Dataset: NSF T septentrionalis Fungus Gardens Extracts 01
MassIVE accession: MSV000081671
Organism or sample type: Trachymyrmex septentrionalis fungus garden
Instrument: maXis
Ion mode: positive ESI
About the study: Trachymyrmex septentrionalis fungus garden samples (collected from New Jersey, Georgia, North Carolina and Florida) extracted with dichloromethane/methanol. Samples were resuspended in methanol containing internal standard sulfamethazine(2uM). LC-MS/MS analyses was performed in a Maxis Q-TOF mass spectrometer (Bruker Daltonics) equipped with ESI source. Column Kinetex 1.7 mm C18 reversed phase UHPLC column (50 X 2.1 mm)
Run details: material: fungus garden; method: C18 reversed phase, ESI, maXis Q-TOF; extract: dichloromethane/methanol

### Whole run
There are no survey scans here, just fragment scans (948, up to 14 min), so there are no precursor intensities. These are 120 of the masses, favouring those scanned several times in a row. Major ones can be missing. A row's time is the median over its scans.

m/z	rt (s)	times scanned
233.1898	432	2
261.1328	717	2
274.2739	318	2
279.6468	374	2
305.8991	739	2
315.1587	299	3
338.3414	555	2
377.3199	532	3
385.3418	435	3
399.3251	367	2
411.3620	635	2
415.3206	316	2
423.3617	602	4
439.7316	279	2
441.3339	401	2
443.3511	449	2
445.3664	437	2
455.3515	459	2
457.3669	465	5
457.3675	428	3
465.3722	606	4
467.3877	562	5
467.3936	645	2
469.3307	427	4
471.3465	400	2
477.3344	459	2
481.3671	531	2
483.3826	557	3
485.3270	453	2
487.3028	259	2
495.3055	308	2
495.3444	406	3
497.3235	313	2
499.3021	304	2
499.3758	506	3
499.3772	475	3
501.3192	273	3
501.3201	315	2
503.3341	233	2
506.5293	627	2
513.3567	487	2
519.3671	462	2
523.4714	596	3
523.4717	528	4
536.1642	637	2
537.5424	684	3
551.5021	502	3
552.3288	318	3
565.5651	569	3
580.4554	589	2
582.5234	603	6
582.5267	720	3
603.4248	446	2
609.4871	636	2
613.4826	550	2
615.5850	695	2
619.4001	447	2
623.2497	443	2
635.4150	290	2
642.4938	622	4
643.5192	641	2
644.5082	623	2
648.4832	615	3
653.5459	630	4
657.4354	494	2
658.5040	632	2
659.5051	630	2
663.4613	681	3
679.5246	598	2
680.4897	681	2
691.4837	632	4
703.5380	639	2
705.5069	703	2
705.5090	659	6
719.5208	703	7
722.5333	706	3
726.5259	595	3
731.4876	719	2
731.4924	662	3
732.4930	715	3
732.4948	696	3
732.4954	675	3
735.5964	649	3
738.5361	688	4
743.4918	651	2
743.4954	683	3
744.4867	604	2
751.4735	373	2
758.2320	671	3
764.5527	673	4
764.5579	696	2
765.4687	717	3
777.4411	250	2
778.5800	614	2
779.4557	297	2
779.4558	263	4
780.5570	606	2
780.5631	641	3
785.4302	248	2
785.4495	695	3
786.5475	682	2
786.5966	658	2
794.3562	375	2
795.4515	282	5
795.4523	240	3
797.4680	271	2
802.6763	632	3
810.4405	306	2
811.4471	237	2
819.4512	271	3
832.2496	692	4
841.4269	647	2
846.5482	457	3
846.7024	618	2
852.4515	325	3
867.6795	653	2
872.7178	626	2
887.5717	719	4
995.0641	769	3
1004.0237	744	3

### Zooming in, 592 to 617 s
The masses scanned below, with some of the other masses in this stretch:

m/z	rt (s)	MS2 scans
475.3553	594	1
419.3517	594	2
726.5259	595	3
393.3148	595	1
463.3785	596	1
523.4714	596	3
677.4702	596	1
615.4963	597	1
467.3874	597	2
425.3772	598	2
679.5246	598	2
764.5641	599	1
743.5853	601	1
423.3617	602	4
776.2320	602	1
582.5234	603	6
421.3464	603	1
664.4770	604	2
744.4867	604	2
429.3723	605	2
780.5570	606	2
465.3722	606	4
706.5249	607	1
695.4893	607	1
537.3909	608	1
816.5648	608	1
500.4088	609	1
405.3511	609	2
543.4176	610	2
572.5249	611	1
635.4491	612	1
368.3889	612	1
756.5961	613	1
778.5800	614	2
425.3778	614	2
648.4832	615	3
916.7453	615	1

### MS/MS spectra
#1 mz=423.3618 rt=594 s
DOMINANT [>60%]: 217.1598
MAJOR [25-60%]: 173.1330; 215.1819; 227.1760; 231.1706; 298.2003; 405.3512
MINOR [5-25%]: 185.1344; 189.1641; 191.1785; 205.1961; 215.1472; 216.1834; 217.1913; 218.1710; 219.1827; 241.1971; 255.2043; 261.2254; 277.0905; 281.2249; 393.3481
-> Ion formula probably C30H47O+. Some main peaks are unassigned, so the spectrum may be mixed.

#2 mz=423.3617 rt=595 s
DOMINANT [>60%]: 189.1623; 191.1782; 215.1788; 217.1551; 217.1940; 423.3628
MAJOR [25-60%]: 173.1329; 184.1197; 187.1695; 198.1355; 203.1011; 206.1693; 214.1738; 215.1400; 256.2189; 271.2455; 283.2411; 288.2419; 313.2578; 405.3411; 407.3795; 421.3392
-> Ion formula probably C30H47O+. Some main peaks are unassigned, so the spectrum may be mixed.

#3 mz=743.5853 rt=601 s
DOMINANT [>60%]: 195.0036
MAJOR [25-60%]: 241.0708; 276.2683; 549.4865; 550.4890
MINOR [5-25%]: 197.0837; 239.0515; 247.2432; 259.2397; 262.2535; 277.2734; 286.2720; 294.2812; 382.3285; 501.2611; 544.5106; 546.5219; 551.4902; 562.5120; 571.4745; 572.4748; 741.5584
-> Ion formula probably C42H80NO9+. The selected precursor is its M+1 isotope peak.

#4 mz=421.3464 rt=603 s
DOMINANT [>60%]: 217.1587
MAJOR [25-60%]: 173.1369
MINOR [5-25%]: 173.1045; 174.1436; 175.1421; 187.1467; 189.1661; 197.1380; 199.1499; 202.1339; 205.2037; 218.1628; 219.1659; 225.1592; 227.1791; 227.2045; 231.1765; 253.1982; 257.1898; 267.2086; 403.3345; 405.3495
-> Ion formula probably C30H45O+.

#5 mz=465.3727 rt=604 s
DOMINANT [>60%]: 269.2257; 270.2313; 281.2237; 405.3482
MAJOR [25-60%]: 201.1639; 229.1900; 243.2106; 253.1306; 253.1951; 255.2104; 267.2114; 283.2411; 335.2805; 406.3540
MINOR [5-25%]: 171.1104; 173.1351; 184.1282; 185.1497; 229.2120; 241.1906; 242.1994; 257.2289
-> Ion formula probably C32H49O2+.

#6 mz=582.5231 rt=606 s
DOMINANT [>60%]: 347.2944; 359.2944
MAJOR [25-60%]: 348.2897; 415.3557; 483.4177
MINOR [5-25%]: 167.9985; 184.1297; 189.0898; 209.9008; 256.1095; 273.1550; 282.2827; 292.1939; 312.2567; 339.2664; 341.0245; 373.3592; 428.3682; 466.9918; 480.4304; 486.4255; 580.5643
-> Formula candidates: C39H68NO2+, score 0.69. If right, neutral C39H67NO2, [M+H]+. Assuming C39H68NO2+: peaks explained: 483.4177 C33H55O2+, 415.3557 C28H47O2+, 359.2944 C24H39O2+, 348.2897 C22H38NO2+, 347.2944 C23H39O2+, 339.2664 C24H35O+.

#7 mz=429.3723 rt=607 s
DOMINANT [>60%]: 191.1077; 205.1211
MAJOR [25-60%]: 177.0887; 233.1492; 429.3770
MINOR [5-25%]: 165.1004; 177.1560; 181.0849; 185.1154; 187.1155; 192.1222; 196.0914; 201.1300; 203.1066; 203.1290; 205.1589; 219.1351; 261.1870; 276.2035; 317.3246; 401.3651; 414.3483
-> Composition C29H49O2+; not identified further. Some main peaks are unassigned, so the spectrum may be mixed.

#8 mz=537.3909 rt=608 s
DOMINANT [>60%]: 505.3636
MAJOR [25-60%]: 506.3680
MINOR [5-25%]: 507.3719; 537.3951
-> Ion formula probably C33H54NaO4+. Confidence 0.62.
Peak formulas, by exact mass:
- 505.3636 C32H50NaO3+ (CH4O lost)

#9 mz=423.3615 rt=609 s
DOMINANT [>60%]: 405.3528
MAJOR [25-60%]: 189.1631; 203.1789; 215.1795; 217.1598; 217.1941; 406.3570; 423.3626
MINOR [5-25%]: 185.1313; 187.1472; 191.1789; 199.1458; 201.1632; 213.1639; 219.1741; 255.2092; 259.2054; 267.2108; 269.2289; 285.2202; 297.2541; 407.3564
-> Composition C30H47O+; not identified further. Confidence 0.98.
Peak formulas, by exact mass:
- 423.3626 C30H47O+ (precursor)
- 405.3528 C30H45+ (H2O lost)
- 285.2202 C20H29O+
- 267.2108 C20H27+
- 259.2054 C18H27O+
- 255.2092 C19H27+
- 219.1741 C15H23O+
- 217.1941 C16H25+
- 215.1795 C16H23+
- 213.1639 C16H21+
- 203.1789 C15H23+
- 201.1632 C15H21+
- 191.1789 C14H23+
- 189.1631 C14H21+
- 187.1472 C14H19+

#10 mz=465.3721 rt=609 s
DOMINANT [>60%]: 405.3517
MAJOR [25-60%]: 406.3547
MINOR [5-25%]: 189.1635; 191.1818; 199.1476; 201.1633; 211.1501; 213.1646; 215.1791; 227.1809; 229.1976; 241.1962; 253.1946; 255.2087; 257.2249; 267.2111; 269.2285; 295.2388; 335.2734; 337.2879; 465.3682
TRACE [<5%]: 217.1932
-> Ion formula probably C32H49O2+. Confidence 0.85.
Peak formulas, by exact mass:
- 465.3682 C32H49O2+ (precursor)
- 405.3517 C30H45+ (C2H4O2 lost)
- 337.2879 C25H37+
- 335.2734 C25H35+
- 267.2111 C20H27+
- 257.2249 C19H29+
- 253.1946 C19H25+
- 215.1791 C16H23+
- 213.1646 C16H21+
- 201.1633 C15H21+
- 199.1476 C15H19+
- 189.1635 C14H21+

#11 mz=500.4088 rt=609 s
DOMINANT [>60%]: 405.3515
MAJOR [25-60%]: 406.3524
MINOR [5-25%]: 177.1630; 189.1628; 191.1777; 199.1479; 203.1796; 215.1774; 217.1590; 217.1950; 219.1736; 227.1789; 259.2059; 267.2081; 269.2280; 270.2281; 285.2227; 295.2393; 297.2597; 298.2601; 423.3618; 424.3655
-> Likely formula C32H50O3 ([M+NH4]+, ion C32H54NO3+). Confidence 0.86. Class: Prenol lipids.
Peak formulas, by exact mass:
- 423.3618 C30H47O+ (C2H7NO2 lost)
- 405.3515 C30H45+
- 259.2059 C18H27O+
- 227.1789 C17H23+
- 219.1736 C15H23O+
- 217.1950 C16H25+
- 217.1590 C15H21O+
- 203.1796 C15H23+
- 199.1479 C15H19+
- 189.1628 C14H21+
- 177.1630 C13H21+

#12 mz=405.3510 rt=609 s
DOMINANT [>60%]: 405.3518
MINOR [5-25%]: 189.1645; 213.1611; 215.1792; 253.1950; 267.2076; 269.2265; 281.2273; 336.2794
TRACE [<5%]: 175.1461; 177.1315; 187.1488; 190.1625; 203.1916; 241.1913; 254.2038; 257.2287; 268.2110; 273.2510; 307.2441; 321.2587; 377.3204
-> Ion formula probably C30H45+.

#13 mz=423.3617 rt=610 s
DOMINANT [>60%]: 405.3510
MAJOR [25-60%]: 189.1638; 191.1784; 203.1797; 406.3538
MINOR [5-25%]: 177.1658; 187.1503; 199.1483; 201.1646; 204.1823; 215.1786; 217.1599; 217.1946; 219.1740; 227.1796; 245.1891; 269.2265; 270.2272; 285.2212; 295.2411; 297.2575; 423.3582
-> Composition C30H47O+; not identified further. Confidence 0.98.
Peak formulas, by exact mass:
- 423.3582 C30H47O+ (precursor)
- 405.3510 C30H45+ (H2O lost)
- 297.2575 C22H33+
- 295.2411 C22H31+
- 285.2212 C20H29O+
- 269.2265 C20H29+
- 245.1891 C17H25O+
- 227.1796 C17H23+
- 219.1740 C15H23O+
- 217.1946 C16H25+
- 215.1786 C16H23+
- 203.1797 C15H23+
- 201.1646 C15H21+
- 199.1483 C15H19+
- 191.1784 C14H23+
- 189.1638 C14H21+

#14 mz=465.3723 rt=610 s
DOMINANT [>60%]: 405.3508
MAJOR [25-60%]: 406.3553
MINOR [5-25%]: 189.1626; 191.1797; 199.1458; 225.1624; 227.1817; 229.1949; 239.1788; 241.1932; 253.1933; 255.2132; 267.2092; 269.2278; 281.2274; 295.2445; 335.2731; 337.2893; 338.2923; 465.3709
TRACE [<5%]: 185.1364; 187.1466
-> Comes out with scan 11, and together they fit one molecule, C32H50O3, as [M+NH4]+ there and [M+H-H2O]+ here. That would make the ion C32H49O2+.
Peak formulas, by exact mass:
- 465.3709 C32H49O2+ (precursor)
- 405.3508 C30H45+ (C2H4O2 lost)
- 337.2893 C25H37+
- 335.2731 C25H35+
- 281.2274 C21H29+
- 267.2092 C20H27+
- 239.1788 C18H23+
- 229.1949 C17H25+
- 191.1797 C14H23+
- 189.1626 C14H21+

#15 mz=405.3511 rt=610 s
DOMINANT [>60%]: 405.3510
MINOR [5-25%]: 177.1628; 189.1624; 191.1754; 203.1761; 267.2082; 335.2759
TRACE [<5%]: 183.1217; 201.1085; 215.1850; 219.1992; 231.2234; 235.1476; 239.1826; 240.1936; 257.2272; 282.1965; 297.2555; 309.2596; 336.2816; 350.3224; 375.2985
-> Ion formula probably C30H45+. This scan alone may not settle the call.

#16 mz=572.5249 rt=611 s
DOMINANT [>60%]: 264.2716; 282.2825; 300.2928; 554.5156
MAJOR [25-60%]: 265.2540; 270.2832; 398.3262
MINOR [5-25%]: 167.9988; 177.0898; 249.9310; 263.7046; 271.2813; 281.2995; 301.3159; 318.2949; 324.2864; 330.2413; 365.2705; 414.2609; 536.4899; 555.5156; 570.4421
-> Composition C34H70NO5+; not identified further. Some main peaks are unassigned, so the spectrum may be mixed.

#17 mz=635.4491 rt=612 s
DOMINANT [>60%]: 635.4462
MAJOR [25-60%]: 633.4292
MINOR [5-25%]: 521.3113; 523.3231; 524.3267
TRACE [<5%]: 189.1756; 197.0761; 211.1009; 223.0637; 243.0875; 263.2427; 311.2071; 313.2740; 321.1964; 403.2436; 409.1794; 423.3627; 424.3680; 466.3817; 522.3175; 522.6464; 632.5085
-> Ion formula probably C35H64NaO8+. This ion alone may not settle the call.

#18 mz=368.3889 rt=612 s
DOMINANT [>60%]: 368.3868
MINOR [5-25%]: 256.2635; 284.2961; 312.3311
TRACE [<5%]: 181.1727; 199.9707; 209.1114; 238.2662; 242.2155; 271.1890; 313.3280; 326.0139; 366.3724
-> Composition C24H50NO+; not identified further. This scan alone may not settle the call.

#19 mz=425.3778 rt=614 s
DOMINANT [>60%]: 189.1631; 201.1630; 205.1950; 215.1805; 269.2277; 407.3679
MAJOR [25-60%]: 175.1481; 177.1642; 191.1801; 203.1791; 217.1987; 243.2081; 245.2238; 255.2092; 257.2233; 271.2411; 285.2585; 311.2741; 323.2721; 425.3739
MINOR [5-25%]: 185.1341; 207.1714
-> Composition C30H49O+; not identified further.

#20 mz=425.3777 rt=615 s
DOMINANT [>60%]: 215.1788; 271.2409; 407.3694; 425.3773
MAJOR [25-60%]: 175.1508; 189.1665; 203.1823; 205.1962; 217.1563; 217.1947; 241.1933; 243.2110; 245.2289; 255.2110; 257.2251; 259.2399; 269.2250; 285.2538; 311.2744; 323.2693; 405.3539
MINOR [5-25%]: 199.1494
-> Composition C30H49O+; not identified further. This scan alone may not settle the call.

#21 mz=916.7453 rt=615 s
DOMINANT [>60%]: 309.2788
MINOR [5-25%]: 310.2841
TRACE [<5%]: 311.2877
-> Ion formula probably C52H102NO11+. Confidence 0.65.
Chance of each structure for C52H98O11 [M+NH4]+:
- CCCCCCCCC=CCCCCCCCC(=O)OCCOCCOCCOCCOCCOCCOCCOCCOC(=O)CCCCCCCC=CCCCCCCCC (in silico) (0.22)
- other (0.78)
Peak formulas, by exact mass:
- 309.2788 C20H37O2+

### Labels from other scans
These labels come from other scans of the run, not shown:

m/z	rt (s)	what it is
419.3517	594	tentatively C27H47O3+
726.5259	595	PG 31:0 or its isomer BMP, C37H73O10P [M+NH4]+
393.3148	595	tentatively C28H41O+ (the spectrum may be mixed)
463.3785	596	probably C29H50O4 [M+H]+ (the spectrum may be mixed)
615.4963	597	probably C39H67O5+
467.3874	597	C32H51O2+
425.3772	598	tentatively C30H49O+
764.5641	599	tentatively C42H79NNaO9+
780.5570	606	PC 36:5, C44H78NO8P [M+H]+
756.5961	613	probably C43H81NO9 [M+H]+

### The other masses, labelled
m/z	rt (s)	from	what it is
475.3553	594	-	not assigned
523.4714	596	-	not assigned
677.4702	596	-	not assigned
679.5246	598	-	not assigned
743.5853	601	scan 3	perhaps an isotope peak of C42H80NO9+
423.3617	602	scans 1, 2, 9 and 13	tentatively C30H47O+ (the spectrum may be mixed)
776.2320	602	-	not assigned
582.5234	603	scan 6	not assigned
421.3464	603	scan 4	tentatively C30H45O+
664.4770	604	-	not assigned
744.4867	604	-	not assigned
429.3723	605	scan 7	probably C29H49O2+ (the spectrum may be mixed)
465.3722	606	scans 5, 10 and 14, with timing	probably [M+H-H2O]+ of the molecule that gives 500.4088 (C32H50O3)
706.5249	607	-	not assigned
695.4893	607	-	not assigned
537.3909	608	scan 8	tentatively C33H54NaO4+
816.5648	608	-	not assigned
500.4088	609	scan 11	probably C32H50O3 [M+NH4]+
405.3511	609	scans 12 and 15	tentatively C30H45+
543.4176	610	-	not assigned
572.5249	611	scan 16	probably C34H70NO5+ (the spectrum may be mixed)
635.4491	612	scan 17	tentatively C35H64NaO8+
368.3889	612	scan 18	probably C24H50NO+
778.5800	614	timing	probably [M+Na]+ of the molecule that gives 756.5961 (C43H81NO9)
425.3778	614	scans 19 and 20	probably C30H49O+
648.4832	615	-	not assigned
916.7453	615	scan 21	tentatively C52H102NO11+

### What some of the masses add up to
- At 609 s, 2 masses probably come from one molecule, C32H50O3: 500.4088 [M+NH4]+ and 465.3722 [M+H-H2O]+.
- At 613 s, 2 masses probably come from one molecule, C43H81NO9: 756.5961 [M+H]+ and 778.5800 [M+Na]+.